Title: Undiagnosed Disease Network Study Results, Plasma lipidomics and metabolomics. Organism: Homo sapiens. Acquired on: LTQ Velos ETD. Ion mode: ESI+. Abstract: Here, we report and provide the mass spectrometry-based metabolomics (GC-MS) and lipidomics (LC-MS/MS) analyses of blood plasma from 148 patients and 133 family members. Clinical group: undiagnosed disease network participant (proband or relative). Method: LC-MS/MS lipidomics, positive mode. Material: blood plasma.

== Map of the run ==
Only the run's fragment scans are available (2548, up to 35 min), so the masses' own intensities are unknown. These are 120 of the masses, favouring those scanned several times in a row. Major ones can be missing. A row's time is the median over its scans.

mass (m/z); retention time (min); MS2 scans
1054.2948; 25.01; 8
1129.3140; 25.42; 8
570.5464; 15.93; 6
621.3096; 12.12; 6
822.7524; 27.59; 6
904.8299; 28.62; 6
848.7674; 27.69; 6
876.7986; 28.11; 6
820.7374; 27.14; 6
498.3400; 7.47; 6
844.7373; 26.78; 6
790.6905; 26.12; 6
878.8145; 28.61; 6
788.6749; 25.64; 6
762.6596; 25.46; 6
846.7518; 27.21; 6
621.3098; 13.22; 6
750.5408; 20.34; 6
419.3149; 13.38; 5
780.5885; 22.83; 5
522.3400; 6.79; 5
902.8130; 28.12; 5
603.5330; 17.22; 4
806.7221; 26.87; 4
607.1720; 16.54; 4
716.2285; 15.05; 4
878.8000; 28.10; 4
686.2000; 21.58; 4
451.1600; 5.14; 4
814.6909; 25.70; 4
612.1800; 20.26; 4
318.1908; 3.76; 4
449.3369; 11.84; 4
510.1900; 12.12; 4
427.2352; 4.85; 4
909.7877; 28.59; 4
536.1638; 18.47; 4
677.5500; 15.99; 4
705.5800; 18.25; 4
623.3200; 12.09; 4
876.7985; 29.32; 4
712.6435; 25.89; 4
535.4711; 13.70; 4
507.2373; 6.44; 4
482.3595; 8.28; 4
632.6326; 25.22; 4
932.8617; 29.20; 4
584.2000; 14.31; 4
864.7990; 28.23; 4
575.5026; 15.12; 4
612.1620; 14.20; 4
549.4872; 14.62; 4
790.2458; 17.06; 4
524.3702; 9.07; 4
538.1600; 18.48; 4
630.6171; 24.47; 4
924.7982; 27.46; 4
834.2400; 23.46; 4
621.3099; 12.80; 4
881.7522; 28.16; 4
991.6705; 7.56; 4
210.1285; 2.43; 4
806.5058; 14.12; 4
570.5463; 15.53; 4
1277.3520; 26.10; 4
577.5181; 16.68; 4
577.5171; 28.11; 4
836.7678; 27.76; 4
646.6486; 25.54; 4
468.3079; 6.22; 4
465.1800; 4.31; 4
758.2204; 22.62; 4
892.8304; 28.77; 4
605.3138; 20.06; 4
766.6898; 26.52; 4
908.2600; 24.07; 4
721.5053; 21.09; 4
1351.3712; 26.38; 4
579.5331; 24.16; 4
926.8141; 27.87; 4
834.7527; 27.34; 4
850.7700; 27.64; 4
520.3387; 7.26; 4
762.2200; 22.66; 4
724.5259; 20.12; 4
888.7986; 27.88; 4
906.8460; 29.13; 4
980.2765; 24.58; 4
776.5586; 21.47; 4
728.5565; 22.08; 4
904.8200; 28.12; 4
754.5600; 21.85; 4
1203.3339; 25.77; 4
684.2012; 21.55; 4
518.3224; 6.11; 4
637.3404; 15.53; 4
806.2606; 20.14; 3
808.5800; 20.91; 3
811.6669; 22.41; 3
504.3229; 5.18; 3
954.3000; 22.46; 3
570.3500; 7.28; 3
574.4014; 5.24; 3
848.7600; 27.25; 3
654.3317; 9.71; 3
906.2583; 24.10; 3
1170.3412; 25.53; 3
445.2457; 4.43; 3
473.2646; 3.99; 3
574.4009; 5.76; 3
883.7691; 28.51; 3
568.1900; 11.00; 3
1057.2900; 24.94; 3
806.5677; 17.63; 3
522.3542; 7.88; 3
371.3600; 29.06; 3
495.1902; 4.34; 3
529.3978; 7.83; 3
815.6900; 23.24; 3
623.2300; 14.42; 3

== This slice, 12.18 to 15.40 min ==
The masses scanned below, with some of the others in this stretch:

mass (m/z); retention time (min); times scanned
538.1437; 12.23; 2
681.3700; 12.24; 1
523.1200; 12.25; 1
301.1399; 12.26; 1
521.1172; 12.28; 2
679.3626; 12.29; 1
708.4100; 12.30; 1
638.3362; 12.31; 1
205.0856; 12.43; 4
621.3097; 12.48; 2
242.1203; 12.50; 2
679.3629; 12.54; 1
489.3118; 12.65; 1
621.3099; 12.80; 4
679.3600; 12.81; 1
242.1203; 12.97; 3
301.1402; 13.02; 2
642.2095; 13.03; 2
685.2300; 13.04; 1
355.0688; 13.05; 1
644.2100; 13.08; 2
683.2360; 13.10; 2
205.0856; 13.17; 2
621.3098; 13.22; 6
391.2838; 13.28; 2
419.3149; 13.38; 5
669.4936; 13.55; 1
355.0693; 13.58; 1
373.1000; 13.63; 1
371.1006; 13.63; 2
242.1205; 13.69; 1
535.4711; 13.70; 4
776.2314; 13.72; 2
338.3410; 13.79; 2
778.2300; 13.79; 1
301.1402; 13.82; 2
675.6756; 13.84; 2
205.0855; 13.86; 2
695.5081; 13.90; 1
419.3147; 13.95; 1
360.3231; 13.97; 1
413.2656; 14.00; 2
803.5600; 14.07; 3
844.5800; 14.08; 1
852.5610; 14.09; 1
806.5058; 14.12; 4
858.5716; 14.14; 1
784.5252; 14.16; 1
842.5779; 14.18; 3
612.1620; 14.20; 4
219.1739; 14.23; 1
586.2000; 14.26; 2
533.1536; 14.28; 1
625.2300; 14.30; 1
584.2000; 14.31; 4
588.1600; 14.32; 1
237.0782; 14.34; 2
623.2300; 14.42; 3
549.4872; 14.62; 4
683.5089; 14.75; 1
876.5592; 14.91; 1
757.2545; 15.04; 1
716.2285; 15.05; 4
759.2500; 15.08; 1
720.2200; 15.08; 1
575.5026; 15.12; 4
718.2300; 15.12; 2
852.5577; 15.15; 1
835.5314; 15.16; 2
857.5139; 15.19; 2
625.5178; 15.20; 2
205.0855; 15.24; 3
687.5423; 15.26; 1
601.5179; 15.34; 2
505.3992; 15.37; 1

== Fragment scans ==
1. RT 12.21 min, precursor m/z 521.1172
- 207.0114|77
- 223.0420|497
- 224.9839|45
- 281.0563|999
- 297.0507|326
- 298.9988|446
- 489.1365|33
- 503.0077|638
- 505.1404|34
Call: Reads as siloxane background ion. A better scan would help confirm this.

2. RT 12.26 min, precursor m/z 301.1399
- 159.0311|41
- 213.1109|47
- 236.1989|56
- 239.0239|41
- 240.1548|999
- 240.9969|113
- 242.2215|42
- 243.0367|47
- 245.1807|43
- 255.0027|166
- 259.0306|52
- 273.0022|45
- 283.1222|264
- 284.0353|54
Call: Best ion formula, uncertain: C16H22NaO4+. A better scan would help confirm this.

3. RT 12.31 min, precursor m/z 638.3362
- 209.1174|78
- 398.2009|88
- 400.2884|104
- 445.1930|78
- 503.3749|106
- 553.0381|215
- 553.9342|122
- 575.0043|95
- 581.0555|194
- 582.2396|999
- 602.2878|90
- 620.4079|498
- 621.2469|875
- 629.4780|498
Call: Best ion formula, uncertain: C33H54NO7P2+. This ion alone may not settle the call. Much of the strong signal is not assigned to this ion.

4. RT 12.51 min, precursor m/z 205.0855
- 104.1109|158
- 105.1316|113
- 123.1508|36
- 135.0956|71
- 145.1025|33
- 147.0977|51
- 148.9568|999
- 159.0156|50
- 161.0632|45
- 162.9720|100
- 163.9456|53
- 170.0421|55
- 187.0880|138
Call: Best ion formula, uncertain: C12H13O3+. A better scan would help confirm this. Much of the strong signal is not assigned to this ion.

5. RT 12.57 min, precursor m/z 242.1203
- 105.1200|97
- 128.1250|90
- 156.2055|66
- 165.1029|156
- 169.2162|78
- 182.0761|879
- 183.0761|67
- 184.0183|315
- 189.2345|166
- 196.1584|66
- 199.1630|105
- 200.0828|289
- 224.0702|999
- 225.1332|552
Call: Best ion formula, uncertain: C12H20NO2S+. A better scan would help confirm this. Much of the strong signal is not assigned to this ion.

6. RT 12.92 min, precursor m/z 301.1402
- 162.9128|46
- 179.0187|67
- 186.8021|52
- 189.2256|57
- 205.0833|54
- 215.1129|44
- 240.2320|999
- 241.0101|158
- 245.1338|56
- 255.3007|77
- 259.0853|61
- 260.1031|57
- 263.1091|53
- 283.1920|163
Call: Best ion formula, uncertain: C16H22NaO4+. A better scan would help confirm this.

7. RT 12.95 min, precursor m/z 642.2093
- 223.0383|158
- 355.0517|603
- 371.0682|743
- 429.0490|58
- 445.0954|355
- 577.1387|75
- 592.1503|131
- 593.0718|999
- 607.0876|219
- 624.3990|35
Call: Reads as siloxane background ion. A better scan would help confirm this.

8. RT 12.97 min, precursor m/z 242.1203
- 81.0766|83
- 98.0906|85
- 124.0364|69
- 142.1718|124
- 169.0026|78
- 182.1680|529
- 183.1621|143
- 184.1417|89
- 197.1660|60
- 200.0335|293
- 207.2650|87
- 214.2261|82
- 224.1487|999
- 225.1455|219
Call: Best ion formula, uncertain: C12H20NO2S+. A better scan would help confirm this. Much of the strong signal is not assigned to this ion.

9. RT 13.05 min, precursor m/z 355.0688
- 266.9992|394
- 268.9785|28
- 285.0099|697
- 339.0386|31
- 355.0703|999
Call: Reads as siloxane background ion.

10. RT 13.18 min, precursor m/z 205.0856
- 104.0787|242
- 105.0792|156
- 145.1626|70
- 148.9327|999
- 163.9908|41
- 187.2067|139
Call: Best ion formula, uncertain: C12H13O3+. A better scan would help confirm this. Much of the strong signal is not assigned to this ion.

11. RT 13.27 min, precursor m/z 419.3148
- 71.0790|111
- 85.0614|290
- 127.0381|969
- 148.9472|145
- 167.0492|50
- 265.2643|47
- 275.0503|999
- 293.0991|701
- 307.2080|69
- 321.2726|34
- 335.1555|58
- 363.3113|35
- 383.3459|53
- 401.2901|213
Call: Best ion formula, uncertain: C26H43O4+. Much of the strong signal is not assigned to this ion.

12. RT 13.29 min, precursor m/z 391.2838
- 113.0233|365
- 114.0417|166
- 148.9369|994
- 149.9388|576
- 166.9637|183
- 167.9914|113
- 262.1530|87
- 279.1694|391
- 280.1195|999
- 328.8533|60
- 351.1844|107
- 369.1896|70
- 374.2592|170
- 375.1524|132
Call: Best ion formula, uncertain: C24H39O4+. A better scan would help confirm this. Much of the strong signal is not assigned to this ion.

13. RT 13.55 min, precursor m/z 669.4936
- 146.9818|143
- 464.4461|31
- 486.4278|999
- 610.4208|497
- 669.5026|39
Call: Tentatively the lipid SM 30:1;O2 (C35H71N2O6P, [M+Na]+).
Annotated peaks:
146.9818 C2H5NaO4P+
486.4278 C30H57NNaO2+
610.4208 C32H62NNaO6P+ (loss of C3H9N)

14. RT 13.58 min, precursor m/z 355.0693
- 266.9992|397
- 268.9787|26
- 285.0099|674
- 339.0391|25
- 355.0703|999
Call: Reads as siloxane background ion.

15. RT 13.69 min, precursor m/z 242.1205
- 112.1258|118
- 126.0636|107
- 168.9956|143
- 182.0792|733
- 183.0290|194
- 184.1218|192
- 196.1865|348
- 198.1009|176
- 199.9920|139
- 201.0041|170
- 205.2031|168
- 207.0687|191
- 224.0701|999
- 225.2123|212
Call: Best ion formula, uncertain: C12H20NO2S+. A better scan would help confirm this. Much of the strong signal is not assigned to this ion.

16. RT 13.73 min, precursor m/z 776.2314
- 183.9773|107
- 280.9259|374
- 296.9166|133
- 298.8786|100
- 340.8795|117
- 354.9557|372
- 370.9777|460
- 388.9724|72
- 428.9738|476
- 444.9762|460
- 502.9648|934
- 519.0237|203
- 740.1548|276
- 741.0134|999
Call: Reads as siloxane background ion. A better scan would help confirm this.

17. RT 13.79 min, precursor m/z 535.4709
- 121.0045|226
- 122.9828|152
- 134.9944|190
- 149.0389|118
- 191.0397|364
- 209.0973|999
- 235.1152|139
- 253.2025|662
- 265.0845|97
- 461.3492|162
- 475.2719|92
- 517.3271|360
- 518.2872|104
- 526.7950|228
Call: The ion is C34H63O4+. A better scan would help confirm this. Much of the strong signal is not assigned to this ion.

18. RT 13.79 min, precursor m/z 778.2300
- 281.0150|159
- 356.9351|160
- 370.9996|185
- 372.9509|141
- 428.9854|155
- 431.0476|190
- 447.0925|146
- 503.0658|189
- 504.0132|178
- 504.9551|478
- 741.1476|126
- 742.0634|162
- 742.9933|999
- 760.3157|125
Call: Reads as siloxane background ion. A better scan would help confirm this.

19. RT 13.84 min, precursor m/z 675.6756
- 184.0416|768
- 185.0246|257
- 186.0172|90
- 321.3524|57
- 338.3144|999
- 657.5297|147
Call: The ion is C44H87N2O2+. A better scan would help confirm this. Much of the strong signal is not assigned to this ion.

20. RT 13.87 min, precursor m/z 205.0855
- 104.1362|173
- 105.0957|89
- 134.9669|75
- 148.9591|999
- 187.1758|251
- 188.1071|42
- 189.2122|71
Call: The ion is C12H13O3+. A better scan would help confirm this. Much of the strong signal is not assigned to this ion.

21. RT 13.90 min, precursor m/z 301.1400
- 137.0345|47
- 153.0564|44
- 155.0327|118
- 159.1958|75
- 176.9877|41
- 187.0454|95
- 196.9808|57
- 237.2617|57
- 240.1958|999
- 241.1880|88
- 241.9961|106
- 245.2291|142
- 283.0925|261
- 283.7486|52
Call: The ion is C16H22NaO4+. This ion alone may not settle the call.

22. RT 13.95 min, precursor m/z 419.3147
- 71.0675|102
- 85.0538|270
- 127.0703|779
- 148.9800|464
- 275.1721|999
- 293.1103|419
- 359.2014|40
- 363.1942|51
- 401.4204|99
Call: The ion is C26H43O4+. A better scan would help confirm this. Much of the strong signal is not assigned to this ion.

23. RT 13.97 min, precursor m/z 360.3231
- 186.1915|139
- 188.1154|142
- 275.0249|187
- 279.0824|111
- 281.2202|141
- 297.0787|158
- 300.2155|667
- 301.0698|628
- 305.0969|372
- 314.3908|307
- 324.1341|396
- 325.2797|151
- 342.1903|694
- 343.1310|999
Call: The ion is C22H43NNaO+. This ion alone may not settle the call. Much of the strong signal is not assigned to this ion.

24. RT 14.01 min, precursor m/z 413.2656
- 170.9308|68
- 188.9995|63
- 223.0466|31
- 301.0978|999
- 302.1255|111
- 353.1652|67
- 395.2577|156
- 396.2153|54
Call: Best ion formula, uncertain: C24H38NaO4+. This ion alone may not settle the call.

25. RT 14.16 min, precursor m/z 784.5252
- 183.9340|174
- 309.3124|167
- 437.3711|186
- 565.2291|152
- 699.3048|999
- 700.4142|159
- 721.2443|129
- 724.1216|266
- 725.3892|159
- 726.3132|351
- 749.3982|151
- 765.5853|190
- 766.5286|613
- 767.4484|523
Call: Best ion formula, uncertain: C48H70N3O6+. This ion alone may not settle the call. Much of the strong signal is not assigned to this ion.

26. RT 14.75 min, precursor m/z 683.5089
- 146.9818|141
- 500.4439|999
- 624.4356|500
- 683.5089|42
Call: Ion C36H73N2NaO6P+, likely [M+Na]+ of C36H73N2O6P; structure open. Likely class: Sphingolipids.
Annotated peaks:
146.9818 C2H5NaO4P+
500.4439 C31H59NNaO2+
624.4356 C33H64NNaO6P+ (loss of C3H9N)
683.5089 C36H73N2NaO6P+ precursor

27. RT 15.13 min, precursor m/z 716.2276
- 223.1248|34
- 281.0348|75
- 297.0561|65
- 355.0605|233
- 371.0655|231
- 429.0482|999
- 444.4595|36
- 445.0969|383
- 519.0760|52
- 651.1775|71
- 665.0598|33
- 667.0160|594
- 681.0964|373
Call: Reads as siloxane background ion. A better scan would help confirm this.

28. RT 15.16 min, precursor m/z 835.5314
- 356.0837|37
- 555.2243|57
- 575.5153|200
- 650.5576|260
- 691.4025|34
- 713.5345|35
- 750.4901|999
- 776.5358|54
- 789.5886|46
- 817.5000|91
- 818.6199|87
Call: Best ion formula, uncertain: C48H76NaO10+. A better scan would help confirm this.

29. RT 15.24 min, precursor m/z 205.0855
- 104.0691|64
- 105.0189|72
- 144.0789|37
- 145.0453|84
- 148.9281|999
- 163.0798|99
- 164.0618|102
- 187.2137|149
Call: Best ion formula, uncertain: C12H13O3+. A better scan would help confirm this. Much of the strong signal is not assigned to this ion.

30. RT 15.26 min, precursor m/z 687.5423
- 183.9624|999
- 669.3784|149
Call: The ion is C38H76N2O6P+. A better scan would help confirm this. Much of the strong signal is not assigned to this ion.

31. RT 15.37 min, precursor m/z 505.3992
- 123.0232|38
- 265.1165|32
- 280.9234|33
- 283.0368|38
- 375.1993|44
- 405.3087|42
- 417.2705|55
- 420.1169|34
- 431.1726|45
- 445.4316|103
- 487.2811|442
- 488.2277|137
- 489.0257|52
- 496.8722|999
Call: Best ion formula, uncertain: C30H53N2O4+. A better scan would help confirm this. Much of the strong signal is not assigned to this ion.

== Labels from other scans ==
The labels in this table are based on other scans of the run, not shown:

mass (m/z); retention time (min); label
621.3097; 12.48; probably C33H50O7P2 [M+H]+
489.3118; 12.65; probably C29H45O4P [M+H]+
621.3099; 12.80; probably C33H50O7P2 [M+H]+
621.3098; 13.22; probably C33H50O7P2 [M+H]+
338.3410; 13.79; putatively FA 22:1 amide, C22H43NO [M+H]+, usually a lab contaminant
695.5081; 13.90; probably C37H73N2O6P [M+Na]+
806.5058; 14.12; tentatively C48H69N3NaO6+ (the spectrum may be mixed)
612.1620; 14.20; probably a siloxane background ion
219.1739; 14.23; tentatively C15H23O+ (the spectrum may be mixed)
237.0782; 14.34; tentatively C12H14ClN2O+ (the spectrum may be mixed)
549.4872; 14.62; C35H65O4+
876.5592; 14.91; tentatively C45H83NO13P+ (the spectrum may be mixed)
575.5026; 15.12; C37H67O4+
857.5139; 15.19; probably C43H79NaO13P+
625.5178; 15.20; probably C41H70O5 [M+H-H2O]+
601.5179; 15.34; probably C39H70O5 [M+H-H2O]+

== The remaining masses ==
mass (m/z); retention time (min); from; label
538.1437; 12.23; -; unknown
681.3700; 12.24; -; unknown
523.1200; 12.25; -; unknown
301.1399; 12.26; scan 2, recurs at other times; tentatively C16H22NaO4+ (perhaps background, or a peak's tail)
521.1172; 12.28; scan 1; probably a siloxane background ion
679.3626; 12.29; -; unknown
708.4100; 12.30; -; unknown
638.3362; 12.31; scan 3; tentatively C33H54NO7P2+ (the spectrum may be mixed)
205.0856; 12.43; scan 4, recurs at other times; tentatively C12H13O3+ (the spectrum may be mixed) (perhaps background, or a peak's tail)
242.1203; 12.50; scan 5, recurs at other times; tentatively C12H20NO2S+ (the spectrum may be mixed) (perhaps background, or a peak's tail)
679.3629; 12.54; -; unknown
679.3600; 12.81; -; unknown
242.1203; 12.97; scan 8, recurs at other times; tentatively C12H20NO2S+ (the spectrum may be mixed) (perhaps background, or a peak's tail)
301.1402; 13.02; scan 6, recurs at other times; tentatively C16H22NaO4+ (perhaps background, or a peak's tail)
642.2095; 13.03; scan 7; probably a siloxane background ion
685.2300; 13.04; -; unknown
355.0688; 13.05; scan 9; probably a siloxane background ion
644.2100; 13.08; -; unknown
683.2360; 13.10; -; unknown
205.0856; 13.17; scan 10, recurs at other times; tentatively C12H13O3+ (the spectrum may be mixed) (perhaps background, or a peak's tail)
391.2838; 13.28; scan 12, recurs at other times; tentatively C24H39O4+ (the spectrum may be mixed) (perhaps background, or a peak's tail)
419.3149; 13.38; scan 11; tentatively C26H43O4+ (the spectrum may be mixed)
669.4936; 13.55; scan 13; tentatively SM 30:1;O2, C35H71N2O6P [M+Na]+
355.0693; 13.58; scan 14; probably a siloxane background ion
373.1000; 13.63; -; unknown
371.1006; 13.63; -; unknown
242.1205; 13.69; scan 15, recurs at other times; tentatively C12H20NO2S+ (the spectrum may be mixed) (perhaps background, or a peak's tail)
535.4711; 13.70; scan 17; probably C34H63O4+ (the spectrum may be mixed)
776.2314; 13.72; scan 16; probably a siloxane background ion
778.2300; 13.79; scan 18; probably a siloxane background ion
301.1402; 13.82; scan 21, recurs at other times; probably C16H22NaO4+ (perhaps background, or a peak's tail)
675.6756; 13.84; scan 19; probably C44H87N2O2+ (the spectrum may be mixed)
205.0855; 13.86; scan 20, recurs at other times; probably C12H13O3+ (the spectrum may be mixed) (perhaps background, or a peak's tail)
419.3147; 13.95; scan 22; probably C26H43O4+ (the spectrum may be mixed)
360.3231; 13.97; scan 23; probably C22H43NNaO+ (the spectrum may be mixed)
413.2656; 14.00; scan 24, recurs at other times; tentatively C24H38NaO4+ (perhaps background, or a peak's tail)
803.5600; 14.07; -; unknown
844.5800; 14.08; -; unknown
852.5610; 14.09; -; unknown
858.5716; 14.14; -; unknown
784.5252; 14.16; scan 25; tentatively C48H70N3O6+ (the spectrum may be mixed)
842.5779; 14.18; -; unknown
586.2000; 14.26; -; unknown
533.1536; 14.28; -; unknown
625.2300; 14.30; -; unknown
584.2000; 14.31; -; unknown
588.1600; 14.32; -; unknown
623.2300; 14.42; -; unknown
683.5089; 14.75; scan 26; probably C36H73N2O6P [M+Na]+
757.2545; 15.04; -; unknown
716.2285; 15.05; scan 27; probably a siloxane background ion
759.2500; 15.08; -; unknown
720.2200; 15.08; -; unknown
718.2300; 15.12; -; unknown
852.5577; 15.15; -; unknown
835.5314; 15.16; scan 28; tentatively C48H76NaO10+
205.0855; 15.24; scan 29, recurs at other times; tentatively C12H13O3+ (the spectrum may be mixed) (perhaps background, or a peak's tail)
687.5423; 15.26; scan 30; probably C38H76N2O6P+ (the spectrum may be mixed)
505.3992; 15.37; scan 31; tentatively C30H53N2O4+ (the spectrum may be mixed)